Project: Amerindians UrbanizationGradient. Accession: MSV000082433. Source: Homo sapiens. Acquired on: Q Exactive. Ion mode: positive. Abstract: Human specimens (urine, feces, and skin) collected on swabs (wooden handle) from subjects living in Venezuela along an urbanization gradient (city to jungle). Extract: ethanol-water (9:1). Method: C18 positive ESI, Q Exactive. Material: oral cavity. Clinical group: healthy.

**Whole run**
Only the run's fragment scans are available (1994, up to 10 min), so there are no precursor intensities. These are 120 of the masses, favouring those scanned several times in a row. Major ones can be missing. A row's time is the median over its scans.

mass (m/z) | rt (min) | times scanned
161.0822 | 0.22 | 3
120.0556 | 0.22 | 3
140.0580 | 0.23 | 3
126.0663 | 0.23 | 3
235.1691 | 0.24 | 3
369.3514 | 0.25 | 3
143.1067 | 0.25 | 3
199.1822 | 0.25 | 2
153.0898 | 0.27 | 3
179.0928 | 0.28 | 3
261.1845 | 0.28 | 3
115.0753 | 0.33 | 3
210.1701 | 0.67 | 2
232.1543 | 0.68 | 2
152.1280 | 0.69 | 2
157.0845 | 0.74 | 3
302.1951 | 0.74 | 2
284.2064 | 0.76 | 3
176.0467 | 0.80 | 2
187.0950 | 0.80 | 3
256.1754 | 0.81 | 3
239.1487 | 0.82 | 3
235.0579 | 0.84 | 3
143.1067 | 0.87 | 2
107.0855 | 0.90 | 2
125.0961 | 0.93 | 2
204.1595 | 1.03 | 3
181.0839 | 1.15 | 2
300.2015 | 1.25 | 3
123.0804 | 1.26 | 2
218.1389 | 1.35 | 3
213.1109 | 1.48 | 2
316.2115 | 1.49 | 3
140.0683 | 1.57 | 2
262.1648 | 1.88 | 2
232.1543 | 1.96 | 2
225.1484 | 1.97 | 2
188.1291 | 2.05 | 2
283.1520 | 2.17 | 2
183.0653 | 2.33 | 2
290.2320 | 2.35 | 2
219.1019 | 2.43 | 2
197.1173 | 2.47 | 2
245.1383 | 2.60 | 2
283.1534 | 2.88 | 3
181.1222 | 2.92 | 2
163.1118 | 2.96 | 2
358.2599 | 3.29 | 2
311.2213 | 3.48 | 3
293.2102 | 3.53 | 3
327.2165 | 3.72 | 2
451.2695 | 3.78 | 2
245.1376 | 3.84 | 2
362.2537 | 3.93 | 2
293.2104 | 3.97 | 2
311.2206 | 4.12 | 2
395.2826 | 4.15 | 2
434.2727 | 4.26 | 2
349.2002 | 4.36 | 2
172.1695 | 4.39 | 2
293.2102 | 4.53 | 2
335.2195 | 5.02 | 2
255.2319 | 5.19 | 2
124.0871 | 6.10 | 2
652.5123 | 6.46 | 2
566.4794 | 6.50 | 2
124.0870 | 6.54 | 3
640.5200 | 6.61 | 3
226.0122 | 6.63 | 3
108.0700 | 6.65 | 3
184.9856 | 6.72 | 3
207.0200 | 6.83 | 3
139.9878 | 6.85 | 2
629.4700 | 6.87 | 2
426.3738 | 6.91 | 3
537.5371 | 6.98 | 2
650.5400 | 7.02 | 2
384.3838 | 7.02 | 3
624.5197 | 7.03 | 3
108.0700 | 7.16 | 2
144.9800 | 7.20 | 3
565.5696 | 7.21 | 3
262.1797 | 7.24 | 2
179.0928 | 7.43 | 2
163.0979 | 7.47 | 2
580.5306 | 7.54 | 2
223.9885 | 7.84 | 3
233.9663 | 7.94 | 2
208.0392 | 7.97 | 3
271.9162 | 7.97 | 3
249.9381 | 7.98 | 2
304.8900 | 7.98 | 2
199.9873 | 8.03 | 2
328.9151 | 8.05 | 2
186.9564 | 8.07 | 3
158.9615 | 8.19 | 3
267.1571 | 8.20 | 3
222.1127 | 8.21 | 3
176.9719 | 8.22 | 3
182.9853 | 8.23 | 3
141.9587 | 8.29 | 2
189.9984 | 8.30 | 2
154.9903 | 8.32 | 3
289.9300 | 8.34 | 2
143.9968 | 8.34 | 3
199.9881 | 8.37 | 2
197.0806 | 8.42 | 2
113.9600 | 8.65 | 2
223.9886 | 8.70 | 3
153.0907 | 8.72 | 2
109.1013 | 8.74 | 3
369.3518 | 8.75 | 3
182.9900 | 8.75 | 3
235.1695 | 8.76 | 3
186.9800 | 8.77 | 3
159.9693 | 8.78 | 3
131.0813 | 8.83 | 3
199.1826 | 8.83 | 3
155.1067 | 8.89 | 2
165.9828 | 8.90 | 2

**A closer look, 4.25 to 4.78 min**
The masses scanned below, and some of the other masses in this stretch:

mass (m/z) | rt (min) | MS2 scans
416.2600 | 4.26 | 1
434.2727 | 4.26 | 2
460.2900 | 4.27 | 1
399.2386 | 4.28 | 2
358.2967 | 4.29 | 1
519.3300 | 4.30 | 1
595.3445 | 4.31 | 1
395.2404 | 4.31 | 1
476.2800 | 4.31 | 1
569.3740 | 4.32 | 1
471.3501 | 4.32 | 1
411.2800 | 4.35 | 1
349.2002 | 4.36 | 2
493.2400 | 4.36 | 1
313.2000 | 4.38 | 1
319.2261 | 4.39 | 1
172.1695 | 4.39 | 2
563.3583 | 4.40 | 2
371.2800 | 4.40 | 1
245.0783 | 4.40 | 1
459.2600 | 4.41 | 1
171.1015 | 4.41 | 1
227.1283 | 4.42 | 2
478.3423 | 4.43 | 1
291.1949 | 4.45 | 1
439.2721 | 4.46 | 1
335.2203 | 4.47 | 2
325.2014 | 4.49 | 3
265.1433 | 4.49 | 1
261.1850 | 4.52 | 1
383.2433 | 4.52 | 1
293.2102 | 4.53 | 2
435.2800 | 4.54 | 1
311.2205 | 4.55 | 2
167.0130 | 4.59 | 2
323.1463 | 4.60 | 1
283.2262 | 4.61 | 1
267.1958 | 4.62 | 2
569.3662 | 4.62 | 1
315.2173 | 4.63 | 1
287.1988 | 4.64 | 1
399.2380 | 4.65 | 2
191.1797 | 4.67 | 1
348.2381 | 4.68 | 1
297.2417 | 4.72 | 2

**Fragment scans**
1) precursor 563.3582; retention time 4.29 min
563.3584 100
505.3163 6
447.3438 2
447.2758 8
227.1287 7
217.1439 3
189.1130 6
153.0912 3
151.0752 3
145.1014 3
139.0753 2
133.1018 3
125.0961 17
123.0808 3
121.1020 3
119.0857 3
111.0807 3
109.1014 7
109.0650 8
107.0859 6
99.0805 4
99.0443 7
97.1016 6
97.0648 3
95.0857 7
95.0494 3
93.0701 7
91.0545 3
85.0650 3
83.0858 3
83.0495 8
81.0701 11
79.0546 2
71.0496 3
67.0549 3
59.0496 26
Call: Tentative formulas, best first: C32H51O8+ 0.81. Under C32H51O8+: assigned product ions: 505.3163 C29H45O7+, 447.2758 C26H39O6+, 227.1287 C12H19O4+, 217.1439 C11H21O4+, 189.1130 C9H17O4+, 153.0912 C9H13O2+, 151.0752 C9H11O2+, 145.1014 C11H13+, 139.0753 C8H11O2+, 125.0961 C8H13O+, 123.0808 C8H11O+, 119.0857 C9H11+, 111.0807 C7H11O+, 109.1014 C8H13+, 109.0650 C7H9O+, 107.0859 C8H11+, 99.0805 C6H11O+, 99.0443 C5H7O2+, 97.1016 C7H13+, 97.0648 C6H9O+, 95.0857 C7H11+, 95.0494 C6H7O+, 93.0701 C7H9+, 91.0545 C7H7+, 85.0650 C5H9O+, 83.0858 C6H11+, 83.0495 C5H7O+, 81.0701 C6H9+, 79.0546 C6H7+, 71.0496 C4H7O+, 67.0549 C5H7+, 59.0496 C3H7O+.

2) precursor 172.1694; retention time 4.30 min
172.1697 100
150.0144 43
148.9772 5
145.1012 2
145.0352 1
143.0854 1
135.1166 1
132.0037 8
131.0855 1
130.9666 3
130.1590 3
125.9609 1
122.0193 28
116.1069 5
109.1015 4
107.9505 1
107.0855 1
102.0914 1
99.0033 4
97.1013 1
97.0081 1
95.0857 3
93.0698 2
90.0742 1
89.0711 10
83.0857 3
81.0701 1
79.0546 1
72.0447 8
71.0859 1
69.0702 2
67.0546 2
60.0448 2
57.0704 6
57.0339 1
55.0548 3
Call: Composition C10H22NO+; not identified further.

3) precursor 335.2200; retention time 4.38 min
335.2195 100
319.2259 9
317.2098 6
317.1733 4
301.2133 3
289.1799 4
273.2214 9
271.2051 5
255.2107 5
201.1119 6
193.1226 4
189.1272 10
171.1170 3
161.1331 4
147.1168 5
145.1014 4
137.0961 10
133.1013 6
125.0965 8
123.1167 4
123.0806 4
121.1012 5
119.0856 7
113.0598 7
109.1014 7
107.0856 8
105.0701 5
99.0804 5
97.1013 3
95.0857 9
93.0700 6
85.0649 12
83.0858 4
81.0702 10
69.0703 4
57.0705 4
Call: Precursor loses H2O to 317.2098, CH2O2 + H2O to 271.2051. Tentative formulas, best first: C20H31O4+ 0.88. Under C20H31O4+: peaks explained: 317.2098 C20H29O3+, 289.1799 C18H25O3+, 273.2214 C19H29O+, 271.2051 C19H27O+, 255.2107 C19H27+, 201.1119 C10H17O4+, 193.1226 C12H17O2+, 189.1272 C13H17O+, 171.1170 C13H15+, 161.1331 C12H17+, 147.1168 C11H15+, 145.1014 C11H13+, 137.0961 C9H13O+, 125.0965 C8H13O+, 123.1167 C9H15+, 123.0806 C8H11O+, 119.0856 C9H11+, 113.0598 C6H9O2+, 109.1014 C8H13+, 107.0856 C8H11+, 105.0701 C8H9+, 99.0804 C6H11O+, 97.1013 C7H13+, 95.0857 C7H11+, 93.0700 C7H9+, 85.0649 C5H9O+, 83.0858 C6H11+, 81.0702 C6H9+, 69.0703 C5H9+, 57.0705 C4H9+. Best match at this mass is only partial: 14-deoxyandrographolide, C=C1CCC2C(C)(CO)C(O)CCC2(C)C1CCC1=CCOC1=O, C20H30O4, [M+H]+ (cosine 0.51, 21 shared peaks). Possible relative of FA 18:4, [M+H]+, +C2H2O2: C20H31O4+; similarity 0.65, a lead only.

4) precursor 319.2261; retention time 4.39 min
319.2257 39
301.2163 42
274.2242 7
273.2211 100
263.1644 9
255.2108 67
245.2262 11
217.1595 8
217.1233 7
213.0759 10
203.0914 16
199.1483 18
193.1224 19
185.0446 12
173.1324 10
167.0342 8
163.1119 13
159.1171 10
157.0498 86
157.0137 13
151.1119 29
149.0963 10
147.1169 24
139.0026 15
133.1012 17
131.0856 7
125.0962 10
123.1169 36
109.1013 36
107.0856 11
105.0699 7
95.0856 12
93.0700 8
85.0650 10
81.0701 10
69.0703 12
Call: C20H31O3+; most likely C20H30O3 as [M+H]+. No structure assigned. Class: Prenol lipids.
Possible structures (probability): 12% Isosteviol, CC12CCC3C(CCC4C(C)(C(=O)O)CCCC34C)(CC1=O)C2 as [M+H]+ | 9% Steviol, C=C1CC23CCC4C(C)(C(=O)O)CCCC4(C)C2CCC1(O)C3 as [M+H]+ | 7% C=C1CCC2C(C)(C(=O)O)CCCC2(C)C1CCC(=CCO)CO as [M+H-H2O]+ | 5% CC(C)C1=CC2(O)CCC3C(C)(C)CCCC34C(=O)OC24CC1 as [M+H]+ | 67% none of these
Peak formulas, by exact mass: 319.2257 = C20H31O3+ precursor | 301.2163 = C20H29O2+ (H2O lost) | 273.2211 = C19H29O+ (CH2O2 lost) | 263.1644 = C16H23O3+ (C4H8 lost) | 255.2108 = C19H27+ (CH2O2 + H2O lost) | 245.2262 = C18H29+ (C2H2O3 lost) | 217.1595 = C15H21O+ | 217.1233 = C14H17O2+ | 199.1483 = C15H19+ | 193.1224 = C12H17O2+ | 173.1324 = C13H17+ | 163.1119 = C11H15O+ | 159.1171 = C12H15+ | 151.1119 = C10H15O+ | 149.0963 = C10H13O+ | 147.1169 = C11H15+ | 131.0856 = C10H11+ | 125.0962 = C8H13O+ | 123.1169 = C9H15+ | 109.1013 = C8H13+ | 107.0856 = C8H11+ | 105.0699 = C8H9+ | 95.0856 = C7H11+ | 93.0700 = C7H9+ | 85.0650 = C5H9O+ | 81.0701 = C6H9+ | 69.0703 = C5H9+

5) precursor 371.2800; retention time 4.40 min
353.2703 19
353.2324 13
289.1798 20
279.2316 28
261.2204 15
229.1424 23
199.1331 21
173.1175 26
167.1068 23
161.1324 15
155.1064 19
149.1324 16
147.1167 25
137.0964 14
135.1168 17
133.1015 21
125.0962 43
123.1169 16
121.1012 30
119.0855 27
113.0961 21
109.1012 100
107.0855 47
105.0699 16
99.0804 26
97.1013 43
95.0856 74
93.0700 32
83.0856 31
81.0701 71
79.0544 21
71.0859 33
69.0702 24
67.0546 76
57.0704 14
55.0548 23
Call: Composition C21H39O5+; not identified further.
Peak formulas, by exact mass: 353.2703 = C21H37O4+ (H2O lost) | 279.2316 = C18H31O2+ (C3H8O3 lost) | 261.2204 = C18H29O+ | 229.1424 = C12H21O4+ | 199.1331 = C11H19O3+ | 173.1175 = C9H17O3+ | 167.1068 = C10H15O2+ | 161.1324 = C12H17+ | 155.1064 = C9H15O2+ | 149.1324 = C11H17+ | 147.1167 = C11H15+ | 137.0964 = C9H13O+ | 135.1168 = C10H15+ | 125.0962 = C8H13O+ | 123.1169 = C9H15+ | 119.0855 = C9H11+ | 113.0961 = C7H13O+ | 109.1012 = C8H13+ | 107.0855 = C8H11+ | 105.0699 = C8H9+ | 99.0804 = C6H11O+ | 97.1013 = C7H13+ | 95.0856 = C7H11+ | 93.0700 = C7H9+ | 83.0856 = C6H11+ | 81.0701 = C6H9+ | 79.0544 = C6H7+ | 71.0859 = C5H11+ | 69.0702 = C5H9+ | 67.0546 = C5H7+ | 57.0704 = C4H9+ | 55.0548 = C4H7+

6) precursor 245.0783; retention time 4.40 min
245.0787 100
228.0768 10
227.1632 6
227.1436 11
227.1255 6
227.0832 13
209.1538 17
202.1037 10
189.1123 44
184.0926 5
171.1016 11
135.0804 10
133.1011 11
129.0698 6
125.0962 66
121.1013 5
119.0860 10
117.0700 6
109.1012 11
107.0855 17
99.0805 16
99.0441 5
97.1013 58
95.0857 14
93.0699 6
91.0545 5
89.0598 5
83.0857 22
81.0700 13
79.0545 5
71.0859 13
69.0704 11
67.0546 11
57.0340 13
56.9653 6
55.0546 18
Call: Tentative composition C12H14NaO4+. This scan alone may not settle the call.
Peak formulas, by exact mass: 245.0787 = C12H14NaO4+ precursor | 228.0768 = C12H13NaO3+• | 135.0804 = C9H11O+ | 129.0698 = C10H9+ | 125.0962 = C8H13O+ | 119.0860 = C9H11+ | 117.0700 = C9H9+ | 109.1012 = C8H13+ | 107.0855 = C8H11+ | 99.0805 = C6H11O+ | 99.0441 = C5H7O2+ | 95.0857 = C7H11+ | 93.0699 = C7H9+ | 91.0545 = C7H7+ | 89.0598 = C4H9O2+ | 83.0857 = C6H11+ | 81.0700 = C6H9+ | 79.0545 = C6H7+ | 71.0859 = C5H11+ | 69.0704 = C5H9+ | 67.0546 = C5H7+ | 57.0340 = C3H5O+ | 55.0546 = C4H7+

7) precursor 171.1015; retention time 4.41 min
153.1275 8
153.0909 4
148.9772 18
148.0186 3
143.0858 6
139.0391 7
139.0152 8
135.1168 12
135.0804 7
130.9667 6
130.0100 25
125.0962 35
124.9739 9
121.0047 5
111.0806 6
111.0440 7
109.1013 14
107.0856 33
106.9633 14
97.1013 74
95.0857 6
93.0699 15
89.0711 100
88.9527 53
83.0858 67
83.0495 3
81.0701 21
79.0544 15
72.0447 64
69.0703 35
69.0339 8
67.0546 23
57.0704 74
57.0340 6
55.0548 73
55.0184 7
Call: Composition C9H15O3+; not identified further.
Peak formulas, by exact mass: 135.0804 = C9H11O+ (2 H2O lost) | 125.0962 = C8H13O+ (CH2O2 lost) | 111.0806 = C7H11O+ (C2H4O2 lost) | 111.0440 = C6H7O2+ (C3H8O lost) | 109.1013 = C8H13+ (CH2O3 lost) | 107.0856 = C8H11+ (CH2O2 + H2O lost) | 97.1013 = C7H13+ (C2H2O3 lost) | 95.0857 = C7H11+ (C2H4O3 lost) | 93.0699 = C7H9+ (C2H6O3 lost) | 83.0858 = C6H11+ (C3H4O3 lost) | 81.0701 = C6H9+ (C3H6O3 lost) | 79.0544 = C6H7+ (C3H8O3 lost) | 69.0703 = C5H9+ | 69.0339 = C4H5O+ | 67.0546 = C5H7+ | 57.0704 = C4H9+ | 57.0340 = C3H5O+ | 55.0548 = C4H7+ | 55.0184 = C3H3O+

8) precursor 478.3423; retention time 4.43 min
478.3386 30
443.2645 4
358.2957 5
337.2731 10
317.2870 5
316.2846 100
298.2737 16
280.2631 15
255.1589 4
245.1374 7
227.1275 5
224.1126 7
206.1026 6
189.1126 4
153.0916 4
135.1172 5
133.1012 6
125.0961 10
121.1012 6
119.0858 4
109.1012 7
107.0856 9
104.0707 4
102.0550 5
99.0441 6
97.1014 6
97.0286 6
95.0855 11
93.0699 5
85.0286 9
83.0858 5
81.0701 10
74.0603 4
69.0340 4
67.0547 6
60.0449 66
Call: By mass alone: 135.1172 C10H15+, 109.1012 C8H13+, 107.0856 C8H11+, 102.0550 C4H8NO2+, 97.1014 C7H13+, 97.0286 C5H5O2+, 95.0855 C7H11+, 85.0286 C4H5O2+, 83.0858 C6H11+, 81.0701 C6H9+, 67.0547 C5H7+, 60.0449 C2H6NO+.

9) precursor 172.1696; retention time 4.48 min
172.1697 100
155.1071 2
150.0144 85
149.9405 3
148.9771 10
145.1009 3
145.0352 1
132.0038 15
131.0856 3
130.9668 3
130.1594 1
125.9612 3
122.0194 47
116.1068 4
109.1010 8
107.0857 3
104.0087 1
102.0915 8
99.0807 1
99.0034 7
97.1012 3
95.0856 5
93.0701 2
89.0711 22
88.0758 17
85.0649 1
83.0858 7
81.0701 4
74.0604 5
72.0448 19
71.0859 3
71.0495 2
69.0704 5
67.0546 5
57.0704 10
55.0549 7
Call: Composition C10H22NO+; not identified further. Some main peaks are unassigned, so the spectrum may be mixed.

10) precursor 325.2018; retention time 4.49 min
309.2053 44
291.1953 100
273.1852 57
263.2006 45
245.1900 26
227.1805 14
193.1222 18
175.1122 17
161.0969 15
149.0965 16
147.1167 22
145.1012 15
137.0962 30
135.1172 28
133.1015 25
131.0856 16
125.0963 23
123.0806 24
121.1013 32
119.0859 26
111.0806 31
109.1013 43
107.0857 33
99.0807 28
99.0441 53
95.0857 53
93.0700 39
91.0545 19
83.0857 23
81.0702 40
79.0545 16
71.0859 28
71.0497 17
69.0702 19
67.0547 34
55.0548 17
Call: Composition C18H29O5+; not identified further.
Peak formulas, by exact mass: 263.2006 = C17H27O2+ (CH2O3 lost) | 245.1900 = C17H25O+ (CH4O4 lost) | 227.1805 = C17H23+ | 193.1222 = C12H17O2+ | 175.1122 = C12H15O+ | 161.0969 = C11H13O+ | 149.0965 = C10H13O+ | 147.1167 = C11H15+ | 145.1012 = C11H13+ | 137.0962 = C9H13O+ | 135.1172 = C10H15+ | 131.0856 = C10H11+ | 125.0963 = C8H13O+ | 123.0806 = C8H11O+ | 119.0859 = C9H11+ | 111.0806 = C7H11O+ | 109.1013 = C8H13+ | 107.0857 = C8H11+ | 99.0807 = C6H11O+ | 99.0441 = C5H7O2+ | 95.0857 = C7H11+ | 93.0700 = C7H9+ | 91.0545 = C7H7+ | 83.0857 = C6H11+ | 81.0702 = C6H9+ | 79.0545 = C6H7+ | 71.0859 = C5H11+ | 71.0497 = C4H7O+ | 69.0702 = C5H9+ | 67.0547 = C5H7+ | 55.0548 = C4H7+

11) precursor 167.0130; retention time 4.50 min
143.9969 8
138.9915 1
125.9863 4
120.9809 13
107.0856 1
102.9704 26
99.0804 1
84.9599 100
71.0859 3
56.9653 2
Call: Reads as inorganic or metal-containing ion.

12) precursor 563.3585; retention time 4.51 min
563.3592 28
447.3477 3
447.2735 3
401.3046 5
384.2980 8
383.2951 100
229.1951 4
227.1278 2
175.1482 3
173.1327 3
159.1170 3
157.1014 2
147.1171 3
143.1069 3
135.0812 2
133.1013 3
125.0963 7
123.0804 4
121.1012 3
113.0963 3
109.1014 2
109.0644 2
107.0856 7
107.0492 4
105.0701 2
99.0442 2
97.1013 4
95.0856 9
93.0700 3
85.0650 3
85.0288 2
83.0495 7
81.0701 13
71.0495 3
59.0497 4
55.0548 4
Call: Precursor loses C6H12O6 to 383.2951. Tentative formulas, best first: C32H51O8+ 0.82. Under C32H51O8+: fragments: 401.3046 C26H41O3+, 383.2951 C26H39O2+, 125.0963 C8H13O+, 123.0804 C8H11O+, 107.0856 C8H11+, 95.0856 C7H11+, 83.0495 C5H7O+, 81.0701 C6H9+. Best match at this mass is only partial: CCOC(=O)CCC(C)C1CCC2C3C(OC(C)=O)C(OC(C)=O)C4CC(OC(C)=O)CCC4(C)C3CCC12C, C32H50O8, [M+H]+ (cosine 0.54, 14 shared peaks).

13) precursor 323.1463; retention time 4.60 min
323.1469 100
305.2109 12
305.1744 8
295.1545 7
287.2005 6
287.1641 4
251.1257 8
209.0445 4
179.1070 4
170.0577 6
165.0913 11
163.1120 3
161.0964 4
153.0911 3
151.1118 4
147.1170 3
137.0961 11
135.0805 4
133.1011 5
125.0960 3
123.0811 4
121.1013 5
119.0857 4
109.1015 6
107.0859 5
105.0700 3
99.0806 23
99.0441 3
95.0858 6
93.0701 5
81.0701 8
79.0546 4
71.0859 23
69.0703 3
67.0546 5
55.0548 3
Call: Tentative composition C15H24NaO6+. This ion alone may not settle the call.
Peak formulas, by exact mass: 323.1469 = C15H24NaO6+ precursor | 251.1257 = C12H20NaO4+ (C3H4O2 lost) | 179.1070 = C11H15O2+ | 170.0577 = C8H10O4+• | 165.0913 = C10H13O2+ | 163.1120 = C11H15O+ | 161.0964 = C11H13O+ | 153.0911 = C9H13O2+ | 151.1118 = C10H15O+ | 147.1170 = C11H15+ | 137.0961 = C9H13O+ | 135.0805 = C9H11O+ | 125.0960 = C8H13O+ | 123.0811 = C8H11O+ | 119.0857 = C9H11+ | 109.1015 = C8H13+ | 107.0859 = C8H11+ | 105.0700 = C8H9+ | 99.0806 = C6H11O+ | 99.0441 = C5H7O2+ | 95.0858 = C7H11+ | 93.0701 = C7H9+ | 81.0701 = C6H9+ | 79.0546 = C6H7+ | 71.0859 = C5H11+ | 69.0703 = C5H9+ | 67.0546 = C5H7+ | 55.0548 = C4H7+

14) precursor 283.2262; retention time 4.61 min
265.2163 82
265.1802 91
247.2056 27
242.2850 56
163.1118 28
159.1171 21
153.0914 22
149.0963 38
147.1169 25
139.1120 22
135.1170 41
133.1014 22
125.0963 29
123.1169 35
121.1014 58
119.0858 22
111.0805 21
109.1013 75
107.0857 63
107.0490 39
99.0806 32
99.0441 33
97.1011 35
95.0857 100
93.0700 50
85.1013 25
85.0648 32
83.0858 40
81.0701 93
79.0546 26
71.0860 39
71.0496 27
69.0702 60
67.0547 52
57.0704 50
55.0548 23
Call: Composition C17H31O3+; not identified further.
Peak formulas, by exact mass: 265.2163 = C17H29O2+ (H2O lost) | 247.2056 = C17H27O+ (2 H2O lost) | 153.0914 = C9H13O2+ | 149.0963 = C10H13O+ | 147.1169 = C11H15+ | 139.1120 = C9H15O+ | 135.1170 = C10H15+ | 125.0963 = C8H13O+ | 123.1169 = C9H15+ | 119.0858 = C9H11+ | 111.0805 = C7H11O+ | 109.1013 = C8H13+ | 107.0857 = C8H11+ | 107.0490 = C7H7O+ | 99.0806 = C6H11O+ | 99.0441 = C5H7O2+ | 97.1011 = C7H13+ | 95.0857 = C7H11+ | 93.0700 = C7H9+ | 85.1013 = C6H13+ | 85.0648 = C5H9O+ | 83.0858 = C6H11+ | 81.0701 = C6H9+ | 79.0546 = C6H7+ | 71.0860 = C5H11+ | 71.0496 = C4H7O+ | 69.0702 = C5H9+ | 67.0547 = C5H7+ | 57.0704 = C4H9+ | 55.0548 = C4H7+

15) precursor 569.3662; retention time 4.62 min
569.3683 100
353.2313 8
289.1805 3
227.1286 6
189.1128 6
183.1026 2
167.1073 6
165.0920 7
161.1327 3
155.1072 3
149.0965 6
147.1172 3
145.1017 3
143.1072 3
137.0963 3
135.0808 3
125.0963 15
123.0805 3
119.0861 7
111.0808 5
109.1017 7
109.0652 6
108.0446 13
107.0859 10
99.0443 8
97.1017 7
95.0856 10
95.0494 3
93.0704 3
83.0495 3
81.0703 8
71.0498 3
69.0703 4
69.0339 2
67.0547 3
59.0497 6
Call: By mass alone: 165.0920 C10H13O2+, 161.1327 C12H17+, 155.1072 C9H15O2+, 149.0965 C10H13O+, 147.1172 C11H15+, 145.1017 C11H13+, 143.1072 C8H15O2+, 137.0963 C9H13O+, 135.0808 C9H11O+, 125.0963 C8H13O+, 119.0861 C9H11+, 111.0808 C7H11O+, 109.1017 C8H13+, 109.0652 C7H9O+, 108.0446 C6H6NO+, 107.0859 C8H11+, 99.0443 C5H7O2+, 97.1017 C7H13+, 95.0856 C7H11+, 95.0494 C6H7O+, 93.0704 C7H9+, 83.0495 C5H7O+, 81.0703 C6H9+, 71.0498 C4H7O+, 69.0703 C5H9+, 69.0339 C4H5O+, 67.0547 C5H7+, 59.0497 C3H7O+.

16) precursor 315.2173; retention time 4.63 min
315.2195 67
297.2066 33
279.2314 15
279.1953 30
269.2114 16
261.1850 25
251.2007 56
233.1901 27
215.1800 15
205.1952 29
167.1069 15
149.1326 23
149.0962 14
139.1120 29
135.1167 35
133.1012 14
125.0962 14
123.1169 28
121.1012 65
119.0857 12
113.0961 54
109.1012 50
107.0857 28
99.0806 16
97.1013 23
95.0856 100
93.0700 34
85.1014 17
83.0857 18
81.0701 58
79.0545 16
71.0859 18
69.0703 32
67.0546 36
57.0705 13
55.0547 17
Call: Level 3: C17H30O5 | [M+H]+ | O=C(O)CCCCCCCCCCC(=O)CCCCC(=O)O or isomer Chain, branch and double-bond positions are not determined.
Peak formulas, by exact mass: 315.2195 = C17H31O5+ precursor | 297.2066 = C17H29O4+ (H2O lost) | 279.1953 = C17H27O3+ (2 H2O lost) | 261.1850 = C17H25O2+ (3 H2O lost) | 251.2007 = C16H27O2+ (CH2O2 + H2O lost) | 233.1901 = C16H25O+ | 215.1800 = C16H23+ | 149.1326 = C11H17+ | 135.1167 = C10H15+ | 123.1169 = C9H15+ | 119.0857 = C9H11+ | 109.1012 = C8H13+ | 107.0857 = C8H11+ | 97.1013 = C7H13+ | 95.0856 = C7H11+ | 93.0700 = C7H9+ | 83.0857 = C6H11+ | 81.0701 = C6H9+ | 79.0545 = C6H7+ | 69.0703 = C5H9+ | 67.0546 = C5H7+ | 55.0547 = C4H7+

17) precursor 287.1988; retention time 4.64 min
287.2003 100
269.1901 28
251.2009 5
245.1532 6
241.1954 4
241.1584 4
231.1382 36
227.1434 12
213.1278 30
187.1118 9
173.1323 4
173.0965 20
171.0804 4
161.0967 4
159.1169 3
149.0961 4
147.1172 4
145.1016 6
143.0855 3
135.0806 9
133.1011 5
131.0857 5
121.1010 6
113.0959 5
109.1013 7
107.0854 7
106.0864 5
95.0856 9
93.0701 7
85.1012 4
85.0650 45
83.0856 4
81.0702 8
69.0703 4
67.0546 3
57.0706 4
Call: Composition C19H27O2+; not identified further.
Peak formulas, by exact mass: 287.2003 = C19H27O2+ precursor | 269.1901 = C19H25O+ (H2O lost) | 245.1532 = C16H21O2+ (C3H6 lost) | 241.1954 = C18H25+ (CH2O2 lost) | 241.1584 = C17H21O+ (C2H6O lost) | 231.1382 = C15H19O2+ (C4H8 lost) | 227.1434 = C16H19O+ (C3H8O lost) | 213.1278 = C15H17O+ (C4H10O lost) | 187.1118 = C13H15O+ | 173.1323 = C13H17+ | 173.0965 = C12H13O+ | 171.0804 = C12H11O+ | 161.0967 = C11H13O+ | 159.1169 = C12H15+ | 149.0961 = C10H13O+ | 147.1172 = C11H15+ | 145.1016 = C11H13+ | 143.0855 = C11H11+ | 135.0806 = C9H11O+ | 131.0857 = C10H11+ | 113.0959 = C7H13O+ | 109.1013 = C8H13+ | 107.0854 = C8H11+ | 95.0856 = C7H11+ | 93.0701 = C7H9+ | 85.1012 = C6H13+ | 85.0650 = C5H9O+ | 83.0856 = C6H11+ | 81.0702 = C6H9+ | 69.0703 = C5H9+ | 67.0546 = C5H7+ | 57.0706 = C4H9+

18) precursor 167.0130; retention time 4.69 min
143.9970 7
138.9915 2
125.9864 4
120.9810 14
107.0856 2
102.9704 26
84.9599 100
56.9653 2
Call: Reads as inorganic or metal-containing ion.

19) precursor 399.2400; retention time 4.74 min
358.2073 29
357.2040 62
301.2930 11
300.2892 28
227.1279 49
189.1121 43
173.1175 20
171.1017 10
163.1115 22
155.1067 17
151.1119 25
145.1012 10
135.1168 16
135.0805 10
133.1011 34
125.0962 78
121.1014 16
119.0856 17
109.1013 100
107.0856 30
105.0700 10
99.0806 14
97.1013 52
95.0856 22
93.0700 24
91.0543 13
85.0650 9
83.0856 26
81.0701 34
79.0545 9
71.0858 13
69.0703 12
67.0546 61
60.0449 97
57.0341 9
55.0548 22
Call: C21H35O7+; most likely C21H34O7 as [M+H]+. No structure assigned.
Peak formulas, by exact mass: 227.1279 = C12H19O4+ | 189.1121 = C9H17O4+ | 173.1175 = C9H17O3+ | 171.1017 = C9H15O3+ | 163.1115 = C11H15O+ | 155.1067 = C9H15O2+ | 151.1119 = C10H15O+ | 145.1012 = C11H13+ | 135.1168 = C10H15+ | 135.0805 = C9H11O+ | 125.0962 = C8H13O+ | 119.0856 = C9H11+ | 109.1013 = C8H13+ | 107.0856 = C8H11+ | 105.0700 = C8H9+ | 99.0806 = C6H11O+ | 97.1013 = C7H13+ | 95.0856 = C7H11+ | 93.0700 = C7H9+ | 91.0543 = C7H7+ | 85.0650 = C5H9O+ | 83.0856 = C6H11+ | 81.0701 = C6H9+ | 79.0545 = C6H7+ | 71.0858 = C5H11+ | 69.0703 = C5H9+ | 67.0546 = C5H7+ | 57.0341 = C3H5O+ | 55.0548 = C4H7+

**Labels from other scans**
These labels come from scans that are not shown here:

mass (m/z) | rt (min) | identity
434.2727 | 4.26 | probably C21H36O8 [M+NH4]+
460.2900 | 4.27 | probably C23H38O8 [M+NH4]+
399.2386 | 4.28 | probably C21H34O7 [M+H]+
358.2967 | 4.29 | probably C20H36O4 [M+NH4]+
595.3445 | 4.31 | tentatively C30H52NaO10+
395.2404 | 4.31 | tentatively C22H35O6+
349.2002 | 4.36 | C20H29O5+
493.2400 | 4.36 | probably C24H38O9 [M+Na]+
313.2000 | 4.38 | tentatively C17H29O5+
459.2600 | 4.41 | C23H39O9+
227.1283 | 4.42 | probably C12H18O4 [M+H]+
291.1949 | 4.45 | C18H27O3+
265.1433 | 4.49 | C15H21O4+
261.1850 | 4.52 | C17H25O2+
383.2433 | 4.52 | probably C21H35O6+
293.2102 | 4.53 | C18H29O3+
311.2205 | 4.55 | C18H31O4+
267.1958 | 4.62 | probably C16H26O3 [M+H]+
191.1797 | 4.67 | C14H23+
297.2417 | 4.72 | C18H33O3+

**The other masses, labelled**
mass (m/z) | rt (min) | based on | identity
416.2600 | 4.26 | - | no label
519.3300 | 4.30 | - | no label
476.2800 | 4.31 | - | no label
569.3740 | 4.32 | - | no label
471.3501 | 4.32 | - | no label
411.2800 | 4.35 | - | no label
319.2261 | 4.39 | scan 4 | probably C20H30O3 [M+H]+
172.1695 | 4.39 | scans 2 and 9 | probably C10H22NO+
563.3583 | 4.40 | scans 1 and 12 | no label
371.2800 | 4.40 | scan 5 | C21H39O5+
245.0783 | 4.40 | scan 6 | tentatively C12H14NaO4+
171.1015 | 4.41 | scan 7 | C9H15O3+
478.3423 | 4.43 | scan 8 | no label
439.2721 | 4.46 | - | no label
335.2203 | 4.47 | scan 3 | no label
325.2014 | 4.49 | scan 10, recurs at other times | C18H29O5+ (perhaps background, or a peak's tail)
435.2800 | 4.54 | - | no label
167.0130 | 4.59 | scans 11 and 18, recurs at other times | probably an inorganic or metal-containing ion (perhaps background, or a peak's tail)
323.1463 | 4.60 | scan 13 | tentatively C15H24NaO6+
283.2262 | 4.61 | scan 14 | C17H31O3+
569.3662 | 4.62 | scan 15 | no label
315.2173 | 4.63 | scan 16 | tentatively O=C(O)CCCCCCCCCCC(=O)CCCCC(=O)O or an isomer, C17H30O5 [M+H]+
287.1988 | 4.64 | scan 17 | C19H27O2+
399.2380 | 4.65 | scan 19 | probably C21H34O7 [M+H]+
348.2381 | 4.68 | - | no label